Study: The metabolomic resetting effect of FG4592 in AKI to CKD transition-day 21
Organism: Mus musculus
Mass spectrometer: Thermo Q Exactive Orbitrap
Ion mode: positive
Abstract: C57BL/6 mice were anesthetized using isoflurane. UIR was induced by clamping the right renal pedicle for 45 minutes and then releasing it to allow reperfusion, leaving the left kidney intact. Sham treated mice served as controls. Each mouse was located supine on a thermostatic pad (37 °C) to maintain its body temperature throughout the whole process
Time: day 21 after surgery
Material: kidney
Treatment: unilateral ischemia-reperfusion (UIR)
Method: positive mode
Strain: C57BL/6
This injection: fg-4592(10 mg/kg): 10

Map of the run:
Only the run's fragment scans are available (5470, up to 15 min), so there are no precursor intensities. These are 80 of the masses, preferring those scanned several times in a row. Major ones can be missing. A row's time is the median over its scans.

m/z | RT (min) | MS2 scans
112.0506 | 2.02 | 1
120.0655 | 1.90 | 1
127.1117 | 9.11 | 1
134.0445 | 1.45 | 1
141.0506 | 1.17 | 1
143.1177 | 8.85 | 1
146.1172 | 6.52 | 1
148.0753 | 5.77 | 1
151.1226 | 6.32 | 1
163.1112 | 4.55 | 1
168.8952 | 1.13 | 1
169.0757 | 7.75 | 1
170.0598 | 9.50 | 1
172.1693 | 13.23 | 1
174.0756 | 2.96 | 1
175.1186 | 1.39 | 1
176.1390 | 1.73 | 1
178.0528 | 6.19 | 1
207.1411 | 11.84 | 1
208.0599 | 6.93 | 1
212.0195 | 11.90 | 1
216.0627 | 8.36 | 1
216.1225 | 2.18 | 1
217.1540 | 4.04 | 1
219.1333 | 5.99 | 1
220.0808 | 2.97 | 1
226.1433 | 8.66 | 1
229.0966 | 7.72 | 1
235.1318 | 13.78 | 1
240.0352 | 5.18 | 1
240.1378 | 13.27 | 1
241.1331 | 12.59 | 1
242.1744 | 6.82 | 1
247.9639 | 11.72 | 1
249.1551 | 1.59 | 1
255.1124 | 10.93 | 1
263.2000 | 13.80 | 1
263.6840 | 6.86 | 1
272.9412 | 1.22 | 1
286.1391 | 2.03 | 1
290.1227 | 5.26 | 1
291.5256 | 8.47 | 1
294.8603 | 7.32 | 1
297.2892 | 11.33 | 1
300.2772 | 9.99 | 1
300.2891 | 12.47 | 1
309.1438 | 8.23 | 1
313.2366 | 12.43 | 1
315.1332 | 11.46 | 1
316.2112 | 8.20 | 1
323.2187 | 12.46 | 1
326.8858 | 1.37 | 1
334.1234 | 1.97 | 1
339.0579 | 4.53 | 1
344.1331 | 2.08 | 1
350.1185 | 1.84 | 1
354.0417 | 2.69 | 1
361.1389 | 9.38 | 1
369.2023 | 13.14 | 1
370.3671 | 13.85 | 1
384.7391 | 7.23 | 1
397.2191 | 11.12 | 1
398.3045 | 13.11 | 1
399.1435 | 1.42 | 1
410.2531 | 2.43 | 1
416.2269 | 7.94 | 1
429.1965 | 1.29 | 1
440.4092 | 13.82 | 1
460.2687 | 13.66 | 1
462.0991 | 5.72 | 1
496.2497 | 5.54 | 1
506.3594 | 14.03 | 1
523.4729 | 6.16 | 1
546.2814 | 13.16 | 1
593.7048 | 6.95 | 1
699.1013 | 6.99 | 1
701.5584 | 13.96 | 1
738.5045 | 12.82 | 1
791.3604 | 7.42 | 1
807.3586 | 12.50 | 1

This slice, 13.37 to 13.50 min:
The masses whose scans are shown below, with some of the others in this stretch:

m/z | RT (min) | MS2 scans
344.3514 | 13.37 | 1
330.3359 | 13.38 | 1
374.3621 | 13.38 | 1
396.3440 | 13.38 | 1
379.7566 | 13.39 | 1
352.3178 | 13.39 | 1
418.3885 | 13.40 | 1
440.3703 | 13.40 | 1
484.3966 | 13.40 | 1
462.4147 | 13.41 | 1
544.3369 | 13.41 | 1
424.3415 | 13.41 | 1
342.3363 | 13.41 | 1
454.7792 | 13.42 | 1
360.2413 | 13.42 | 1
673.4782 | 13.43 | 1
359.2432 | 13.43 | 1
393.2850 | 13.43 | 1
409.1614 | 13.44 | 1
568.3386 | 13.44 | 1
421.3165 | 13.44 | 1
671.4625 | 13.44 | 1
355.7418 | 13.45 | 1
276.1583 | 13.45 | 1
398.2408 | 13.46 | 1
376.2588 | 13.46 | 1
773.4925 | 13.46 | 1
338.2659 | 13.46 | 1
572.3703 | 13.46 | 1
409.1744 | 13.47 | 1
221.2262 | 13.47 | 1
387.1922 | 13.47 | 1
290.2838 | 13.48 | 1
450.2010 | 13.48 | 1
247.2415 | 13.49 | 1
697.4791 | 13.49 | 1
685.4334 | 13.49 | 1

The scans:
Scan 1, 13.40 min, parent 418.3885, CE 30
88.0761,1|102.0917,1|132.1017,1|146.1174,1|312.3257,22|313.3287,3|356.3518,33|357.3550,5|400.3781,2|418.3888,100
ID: [M+H]+ of C24H51NO4; a weak lead is CCCCCCCCCCCCCCCCN(CCOCCO)CCOCCO or something close to it.
Annotated peaks: m/z 312.3257 C20H42NO+; m/z 356.3518 C22H46NO2+ (C2H6O2 lost); m/z 400.3781 C24H50NO3+ (H2O lost); m/z 418.3888 precursor

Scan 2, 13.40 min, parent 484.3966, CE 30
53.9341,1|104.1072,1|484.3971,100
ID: Likely formula C26H55NO5 ([M+Na]+, ion C26H55NNaO5+). This ion alone may not settle the call.
Annotated peaks: m/z 104.1072 C5H14NO+; m/z 484.3971 precursor

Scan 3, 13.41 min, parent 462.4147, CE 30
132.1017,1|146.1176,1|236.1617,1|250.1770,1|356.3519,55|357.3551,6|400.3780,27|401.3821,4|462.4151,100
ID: Comes out with scan 2, and together they fit one molecule, C26H55NO5, as [M+Na]+ there and [M+H]+ here. That would make the ion C26H56NO5+.
Chance of each structure for C26H55NO5 [M+H]+: CCCCCCCCCCCCCCCCN(CCOCCO)CCOCCOCCO (in silico) (0.22); something else (0.78)
Annotated peaks: m/z 356.3519 C22H46NO2+; m/z 400.3780 C24H50NO3+ (C2H6O2 lost); m/z 462.4151 precursor

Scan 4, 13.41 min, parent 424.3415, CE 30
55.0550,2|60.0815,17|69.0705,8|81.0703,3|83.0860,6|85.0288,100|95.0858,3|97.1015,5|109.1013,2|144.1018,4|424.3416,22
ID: Composition C25H46NO4+; not identified further. Class: Fatty Acyls.
Annotated peaks: m/z 60.0815 C3H10N+; m/z 69.0705 C5H9+; m/z 83.0860 C6H11+; m/z 85.0288 C4H5O2+; m/z 97.1015 C7H13+; m/z 144.1018 C7H14NO2+; m/z 424.3416 precursor

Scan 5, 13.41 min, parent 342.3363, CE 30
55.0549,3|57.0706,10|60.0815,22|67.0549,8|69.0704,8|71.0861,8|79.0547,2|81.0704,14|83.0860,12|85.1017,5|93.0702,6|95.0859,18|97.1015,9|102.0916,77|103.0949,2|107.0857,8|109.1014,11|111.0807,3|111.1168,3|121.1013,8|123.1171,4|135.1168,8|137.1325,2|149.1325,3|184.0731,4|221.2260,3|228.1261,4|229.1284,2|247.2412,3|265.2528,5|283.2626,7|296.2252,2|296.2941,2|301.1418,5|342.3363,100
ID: Ion formula probably C21H44NO2+. This spectrum alone may not be enough to confirm it.
Chance of each structure for C21H43NO2 [M+H]+: 2-(hexadecylamino)-3-methylbutanoic acid, CCCCCCCCCCCCCCCCNC(C(=O)O)C(C)C (0.42); CCCCCCCCCCCCCCCNC(C(=O)O)C(C)CC (0.07); something else (0.51)
Annotated peaks: m/z 57.0706 C4H9+; m/z 60.0815 C3H10N+; m/z 67.0549 C5H7+; m/z 69.0704 C5H9+; m/z 71.0861 C5H11+; m/z 81.0704 C6H9+; m/z 83.0860 C6H11+; m/z 85.1017 C6H13+; m/z 93.0702 C7H9+; m/z 95.0859 C7H11+; m/z 97.1015 C7H13+; m/z 102.0916 C5H12NO+; m/z 107.0857 C8H11+; m/z 109.1014 C8H13+; m/z 121.1013 C9H13+; m/z 123.1171 C9H15+; m/z 135.1168 C10H15+; m/z 149.1325 C11H17+; m/z 265.2528 C18H33O+; m/z 283.2626 C18H35O2+ (C3H9N lost); m/z 342.3363 precursor

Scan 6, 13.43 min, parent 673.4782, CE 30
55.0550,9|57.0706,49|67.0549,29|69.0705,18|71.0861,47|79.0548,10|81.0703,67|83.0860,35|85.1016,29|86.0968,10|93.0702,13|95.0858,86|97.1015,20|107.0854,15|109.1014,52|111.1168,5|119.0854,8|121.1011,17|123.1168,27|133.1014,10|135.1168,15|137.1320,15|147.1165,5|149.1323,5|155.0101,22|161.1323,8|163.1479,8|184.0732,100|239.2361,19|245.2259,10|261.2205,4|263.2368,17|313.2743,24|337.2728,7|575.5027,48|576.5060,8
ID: Mass differences fit H3PO4 to 575.5027. Fragments with one fitting formula: 163.1479 C12H19+, 161.1323 C12H17+, 135.1168 C10H15+, 133.1014 C10H13+, 123.1168 C9H15+, 121.1011 C9H13+, 119.0854 C9H11+, 109.1014 C8H13+, 107.0854 C8H11+, 97.1015 C7H13+, 95.0858 C7H11+, 93.0702 C7H9+, 86.0968 C5H12N+, 85.1016 C6H13+, 83.0860 C6H11+, 81.0703 C6H9+, 79.0548 C6H7+, 71.0861 C5H11+, 69.0705 C5H9+, 67.0549 C5H7+.

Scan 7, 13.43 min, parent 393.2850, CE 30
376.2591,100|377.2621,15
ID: Ion formula probably C21H37N4O3+.
Chance of each structure for C21H33N3O3 [M+NH4]+: CC(C)(C)C(=O)Nc1cc(NC(=O)C(C)(C)C)cc(NC(=O)C(C)(C)C)c1 (0.25); something else (0.75)
Annotated peaks: m/z 376.2591 C21H34N3O3+ (NH3 lost)

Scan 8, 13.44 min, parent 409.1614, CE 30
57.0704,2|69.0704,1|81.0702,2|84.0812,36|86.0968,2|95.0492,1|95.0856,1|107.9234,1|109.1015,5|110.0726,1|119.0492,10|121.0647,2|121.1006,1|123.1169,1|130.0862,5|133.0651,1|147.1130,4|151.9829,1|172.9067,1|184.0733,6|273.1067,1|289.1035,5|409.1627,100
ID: Fragments with one fitting formula: 147.1130 C6H15N2O2+, 130.0862 C6H12NO2+, 109.1015 C8H13+, 84.0812 C5H10N+. Ranked ion formulas (unconfirmed): C20H21N6O4+ 0.14.

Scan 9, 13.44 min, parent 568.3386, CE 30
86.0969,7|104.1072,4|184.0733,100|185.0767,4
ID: Likely the lipid LPC 22:6 (C30H50NO7P, [M+H]+).
Annotated peaks: m/z 86.0969 C5H12N+; m/z 184.0733 C5H15NO4P+

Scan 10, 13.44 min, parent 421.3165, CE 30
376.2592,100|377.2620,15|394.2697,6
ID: Ion formula probably C23H41N4O3+.
Annotated peaks: m/z 376.2592 C21H34N3O3+ (C2H7N lost)

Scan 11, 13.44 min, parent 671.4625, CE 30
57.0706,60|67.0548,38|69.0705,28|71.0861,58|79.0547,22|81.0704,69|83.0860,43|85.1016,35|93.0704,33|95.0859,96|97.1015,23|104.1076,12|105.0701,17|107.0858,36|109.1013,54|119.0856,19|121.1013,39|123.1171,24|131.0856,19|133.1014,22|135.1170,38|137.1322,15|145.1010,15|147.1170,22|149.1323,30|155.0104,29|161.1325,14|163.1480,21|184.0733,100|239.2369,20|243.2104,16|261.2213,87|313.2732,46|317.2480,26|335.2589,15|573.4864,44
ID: Mass differences fit H3PO4 to 573.4864. Fragments with one fitting formula: 163.1480 C12H19+, 161.1325 C12H17+, 149.1323 C11H17+, 147.1170 C11H15+, 145.1010 C11H13+, 137.1322 C10H17+, 135.1170 C10H15+, 133.1014 C10H13+, 131.0856 C10H11+, 123.1171 C9H15+, 121.1013 C9H13+, 119.0856 C9H11+, 109.1013 C8H13+, 107.0858 C8H11+, 105.0701 C8H9+, 104.1076 C5H14NO+, 97.1015 C7H13+, 95.0859 C7H11+, 93.0704 C7H9+, 85.1016 C6H13+, 83.0860 C6H11+, 81.0704 C6H9+, 79.0547 C6H7+, 71.0861 C5H11+, 69.0705 C5H9+, 67.0548 C5H7+.

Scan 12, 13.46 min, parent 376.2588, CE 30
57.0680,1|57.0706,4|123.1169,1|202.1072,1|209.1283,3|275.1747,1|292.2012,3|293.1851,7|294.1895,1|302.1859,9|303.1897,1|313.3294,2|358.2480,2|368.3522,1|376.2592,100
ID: [M+H]+ of C21H33N3O3, probably CC(C)(C)C(=O)Nc1cc(NC(=O)C(C)(C)C)cc(NC(=O)C(C)(C)C)c1.
Chance of each structure for C21H33N3O3 [M+H]+: CC(C)(C)C(=O)Nc1cc(NC(=O)C(C)(C)C)cc(NC(=O)C(C)(C)C)c1 (0.75); something else (0.25)
Annotated peaks: m/z 57.0706 C4H9+ (piece *C(C)(C)C); m/z 123.1169 C9H15+; m/z 209.1283 C11H17N2O2+; m/z 275.1747 C16H23N2O2+ (piece *c1cc(NC(=O)C(C)(C)C)cc(NC(=O)C(C)(C)C)c1); m/z 292.2012 C16H26N3O2+ (piece *Nc1cc(NC(=O)C(C)(C)C)cc(NC(=O)C(C)(C)C)c1); m/z 302.1859 C17H24N3O2+ (C4H10O lost); m/z 358.2480 C21H32N3O2+ (H2O lost); m/z 376.2592 precursor

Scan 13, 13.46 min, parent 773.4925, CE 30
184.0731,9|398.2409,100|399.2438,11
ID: Elutes with scan 12, and the two masses fit one molecule, C21H33N3O3, as [M+H]+ there and [2M+Na]+ here. [2M+Na]+ of C21H33N3O3, probably CC(C)(C)C(=O)Nc1cc(NC(=O)C(C)(C)C)cc(NC(=O)C(C)(C)C)c1. This ion alone may not settle the call.

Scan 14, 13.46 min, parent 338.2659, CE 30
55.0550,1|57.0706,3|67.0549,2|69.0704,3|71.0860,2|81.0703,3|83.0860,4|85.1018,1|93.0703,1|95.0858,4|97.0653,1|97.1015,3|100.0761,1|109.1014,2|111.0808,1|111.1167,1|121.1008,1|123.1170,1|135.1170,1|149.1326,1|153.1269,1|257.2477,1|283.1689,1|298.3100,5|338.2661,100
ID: Fragments with one fitting formula: 135.1170 C10H15+, 123.1170 C9H15+, 121.1008 C9H13+, 111.1167 C8H15+, 111.0808 C7H11O+, 109.1014 C8H13+, 100.0761 C5H10NO+, 97.1015 C7H13+, 97.0653 C6H9O+, 95.0858 C7H11+, 93.0703 C7H9+, 85.1018 C6H13+, 83.0860 C6H11+, 81.0703 C6H9+, 71.0860 C5H11+, 69.0704 C5H9+, 67.0549 C5H7+.

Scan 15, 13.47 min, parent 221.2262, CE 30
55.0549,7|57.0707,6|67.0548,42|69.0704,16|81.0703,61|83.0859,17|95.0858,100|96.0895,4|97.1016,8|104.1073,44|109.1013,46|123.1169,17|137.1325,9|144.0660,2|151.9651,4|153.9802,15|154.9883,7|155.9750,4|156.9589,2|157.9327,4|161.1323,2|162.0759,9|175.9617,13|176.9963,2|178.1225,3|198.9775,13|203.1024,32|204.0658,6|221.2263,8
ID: Composition C16H29+; not identified further.
Annotated peaks: m/z 55.0549 C4H7+; m/z 57.0707 C4H9+; m/z 67.0548 C5H7+; m/z 69.0704 C5H9+; m/z 81.0703 C6H9+; m/z 83.0859 C6H11+; m/z 95.0858 C7H11+; m/z 97.1016 C7H13+; m/z 109.1013 C8H13+; m/z 123.1169 C9H15+ (C7H14 lost); m/z 137.1325 C10H17+ (C6H12 lost); m/z 221.2263 precursor

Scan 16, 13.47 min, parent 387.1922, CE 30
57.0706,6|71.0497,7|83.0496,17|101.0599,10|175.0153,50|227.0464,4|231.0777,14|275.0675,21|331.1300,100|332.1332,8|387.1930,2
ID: Ion formula probably C21H27N2O5+.
Annotated peaks: m/z 57.0706 C4H9+; m/z 71.0497 C4H7O+; m/z 83.0496 C5H7O+; m/z 101.0599 C5H9O2+; m/z 275.0675 C13H11N2O5+; m/z 331.1300 C17H19N2O5+ (C4H8 lost); m/z 387.1930 precursor

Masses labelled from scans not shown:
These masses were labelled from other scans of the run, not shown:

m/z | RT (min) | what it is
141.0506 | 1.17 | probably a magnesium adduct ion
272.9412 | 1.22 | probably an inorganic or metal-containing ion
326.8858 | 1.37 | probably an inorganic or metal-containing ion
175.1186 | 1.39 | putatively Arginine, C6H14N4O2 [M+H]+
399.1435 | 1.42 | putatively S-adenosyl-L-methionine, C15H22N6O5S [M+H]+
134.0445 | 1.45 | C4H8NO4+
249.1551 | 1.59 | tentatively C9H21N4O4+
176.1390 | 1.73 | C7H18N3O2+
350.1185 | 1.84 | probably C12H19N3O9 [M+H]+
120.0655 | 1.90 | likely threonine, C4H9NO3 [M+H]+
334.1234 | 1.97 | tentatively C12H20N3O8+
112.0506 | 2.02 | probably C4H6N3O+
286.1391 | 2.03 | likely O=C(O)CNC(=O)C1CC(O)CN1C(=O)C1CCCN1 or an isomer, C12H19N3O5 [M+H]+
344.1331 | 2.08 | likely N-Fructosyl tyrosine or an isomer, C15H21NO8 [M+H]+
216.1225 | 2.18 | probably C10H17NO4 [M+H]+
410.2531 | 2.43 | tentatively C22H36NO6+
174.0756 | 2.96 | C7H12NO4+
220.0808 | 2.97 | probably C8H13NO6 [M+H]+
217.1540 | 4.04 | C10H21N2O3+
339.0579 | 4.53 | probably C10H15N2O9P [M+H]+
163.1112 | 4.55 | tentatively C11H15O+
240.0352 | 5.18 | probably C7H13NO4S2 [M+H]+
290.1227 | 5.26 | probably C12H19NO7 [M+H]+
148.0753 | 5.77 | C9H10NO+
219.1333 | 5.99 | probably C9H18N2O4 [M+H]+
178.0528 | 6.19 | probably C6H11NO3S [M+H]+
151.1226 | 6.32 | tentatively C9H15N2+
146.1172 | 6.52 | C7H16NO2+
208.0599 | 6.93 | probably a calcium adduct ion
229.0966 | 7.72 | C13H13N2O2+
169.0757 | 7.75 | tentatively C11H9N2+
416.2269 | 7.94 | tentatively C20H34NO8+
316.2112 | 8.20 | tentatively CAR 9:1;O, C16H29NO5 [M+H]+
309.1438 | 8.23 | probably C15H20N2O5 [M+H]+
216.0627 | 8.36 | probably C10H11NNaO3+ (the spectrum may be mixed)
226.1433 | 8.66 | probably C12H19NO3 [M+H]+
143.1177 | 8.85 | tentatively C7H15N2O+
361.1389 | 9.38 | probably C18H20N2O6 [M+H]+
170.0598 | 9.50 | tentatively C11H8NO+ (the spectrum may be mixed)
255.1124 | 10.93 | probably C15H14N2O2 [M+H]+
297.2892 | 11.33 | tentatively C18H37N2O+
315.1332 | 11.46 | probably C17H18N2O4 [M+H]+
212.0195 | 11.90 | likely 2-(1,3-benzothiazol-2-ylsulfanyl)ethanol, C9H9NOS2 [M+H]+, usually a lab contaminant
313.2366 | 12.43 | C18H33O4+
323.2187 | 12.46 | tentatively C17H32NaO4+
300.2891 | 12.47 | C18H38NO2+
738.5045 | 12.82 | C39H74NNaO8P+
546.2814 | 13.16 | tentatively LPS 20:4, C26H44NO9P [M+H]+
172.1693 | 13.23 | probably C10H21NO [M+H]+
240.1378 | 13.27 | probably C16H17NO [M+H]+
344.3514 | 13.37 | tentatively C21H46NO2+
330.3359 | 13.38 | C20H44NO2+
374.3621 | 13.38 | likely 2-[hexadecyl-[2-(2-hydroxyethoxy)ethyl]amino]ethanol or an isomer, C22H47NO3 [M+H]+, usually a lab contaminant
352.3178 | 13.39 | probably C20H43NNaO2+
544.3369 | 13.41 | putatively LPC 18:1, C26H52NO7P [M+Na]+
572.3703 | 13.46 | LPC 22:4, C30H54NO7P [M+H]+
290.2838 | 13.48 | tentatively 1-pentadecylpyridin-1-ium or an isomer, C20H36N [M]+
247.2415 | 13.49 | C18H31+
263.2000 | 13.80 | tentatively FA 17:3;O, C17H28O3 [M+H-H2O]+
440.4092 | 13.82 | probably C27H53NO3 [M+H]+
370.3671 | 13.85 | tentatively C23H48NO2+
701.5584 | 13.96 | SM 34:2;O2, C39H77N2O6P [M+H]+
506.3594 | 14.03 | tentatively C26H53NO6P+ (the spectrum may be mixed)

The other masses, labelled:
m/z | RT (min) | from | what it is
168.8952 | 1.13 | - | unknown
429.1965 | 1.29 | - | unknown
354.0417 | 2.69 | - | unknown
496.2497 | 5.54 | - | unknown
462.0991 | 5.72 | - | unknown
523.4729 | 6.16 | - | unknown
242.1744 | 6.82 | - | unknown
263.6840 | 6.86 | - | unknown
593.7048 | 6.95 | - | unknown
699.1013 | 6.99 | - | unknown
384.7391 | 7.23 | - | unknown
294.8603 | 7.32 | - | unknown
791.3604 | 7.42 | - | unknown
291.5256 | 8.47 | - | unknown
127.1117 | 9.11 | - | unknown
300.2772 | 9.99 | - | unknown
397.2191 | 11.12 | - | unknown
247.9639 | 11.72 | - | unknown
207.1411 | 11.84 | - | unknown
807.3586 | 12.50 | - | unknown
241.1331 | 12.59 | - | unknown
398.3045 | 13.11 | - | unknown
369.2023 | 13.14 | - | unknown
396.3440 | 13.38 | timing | probably [M+Na]+ of the molecule that gives 374.3621 (C22H47NO3), usually a lab contaminant
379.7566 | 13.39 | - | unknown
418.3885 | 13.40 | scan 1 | tentatively CCCCCCCCCCCCCCCCN(CCOCCO)CCOCCO or an isomer, C24H51NO4 [M+H]+, usually a lab contaminant
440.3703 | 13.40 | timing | probably [M+Na]+ of the molecule that gives 418.3885 (tentatively CCCCCCCCCCCCCCCCN(CCOCCO)CCOCCO or an isomer), usually a lab contaminant
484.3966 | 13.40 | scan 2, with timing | probably [M+Na]+ of the molecule that gives 462.4147 (C26H55NO5)
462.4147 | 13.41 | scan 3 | probably C26H55NO5 [M+H]+
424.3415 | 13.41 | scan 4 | C25H46NO4+
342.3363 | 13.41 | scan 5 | tentatively C21H44NO2+
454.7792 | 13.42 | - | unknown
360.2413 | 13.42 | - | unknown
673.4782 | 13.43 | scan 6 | unknown
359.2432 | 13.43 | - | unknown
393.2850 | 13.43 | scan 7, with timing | probably [M+NH4]+ of the molecule that gives 376.2588 (C21H33N3O3), usually a lab contaminant
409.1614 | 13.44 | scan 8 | unknown
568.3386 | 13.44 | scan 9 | likely LPC 22:6, C30H50NO7P [M+H]+
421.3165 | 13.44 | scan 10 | tentatively C23H41N4O3+
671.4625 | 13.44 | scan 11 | unknown
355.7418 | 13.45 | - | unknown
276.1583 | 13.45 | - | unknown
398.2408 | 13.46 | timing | probably [M+Na]+ of the molecule that gives 376.2588 (C21H33N3O3), usually a lab contaminant
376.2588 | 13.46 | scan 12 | likely CC(C)(C)C(=O)Nc1cc(NC(=O)C(C)(C)C)cc(NC(=O)C(C)(C)C)c1, C21H33N3O3 [M+H]+, usually a lab contaminant
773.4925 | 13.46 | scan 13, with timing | probably [2M+Na]+ of the molecule that gives 376.2588 (C21H33N3O3), usually a lab contaminant
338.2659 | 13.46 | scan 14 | unknown
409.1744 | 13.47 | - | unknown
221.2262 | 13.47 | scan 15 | C16H29+
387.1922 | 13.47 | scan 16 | tentatively C21H27N2O5+
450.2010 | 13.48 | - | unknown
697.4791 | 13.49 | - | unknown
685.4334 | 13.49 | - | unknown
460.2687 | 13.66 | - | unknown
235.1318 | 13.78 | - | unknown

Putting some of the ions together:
- At 13.38 min, 2 masses probably come from one molecule, likely 2-[hexadecyl-[2-(2-hydroxyethoxy)ethyl]amino]ethanol or an isomer (C22H47NO3), usually a lab contaminant: 374.3621 [M+H]+ and 396.3440 [M+Na]+.
- At 13.40 min, 2 masses probably come from one molecule, tentatively CCCCCCCCCCCCCCCCN(CCOCCO)CCOCCO or an isomer (C24H51NO4), usually a lab contaminant: 418.3885 [M+H]+ and 440.3703 [M+Na]+.
- At 13.41 min, 2 masses probably come from one molecule, C26H55NO5: 462.4147 [M+H]+ and 484.3966 [M+Na]+.
- At 13.46 min, 4 masses probably come from one molecule, likely CC(C)(C)C(=O)Nc1cc(NC(=O)C(C)(C)C)cc(NC(=O)C(C)(C)C)c1 (C21H33N3O3), usually a lab contaminant: 376.2588 [M+H]+, 398.2408 [M+Na]+, 393.2850 [M+NH4]+ and 773.4925 [2M+Na]+.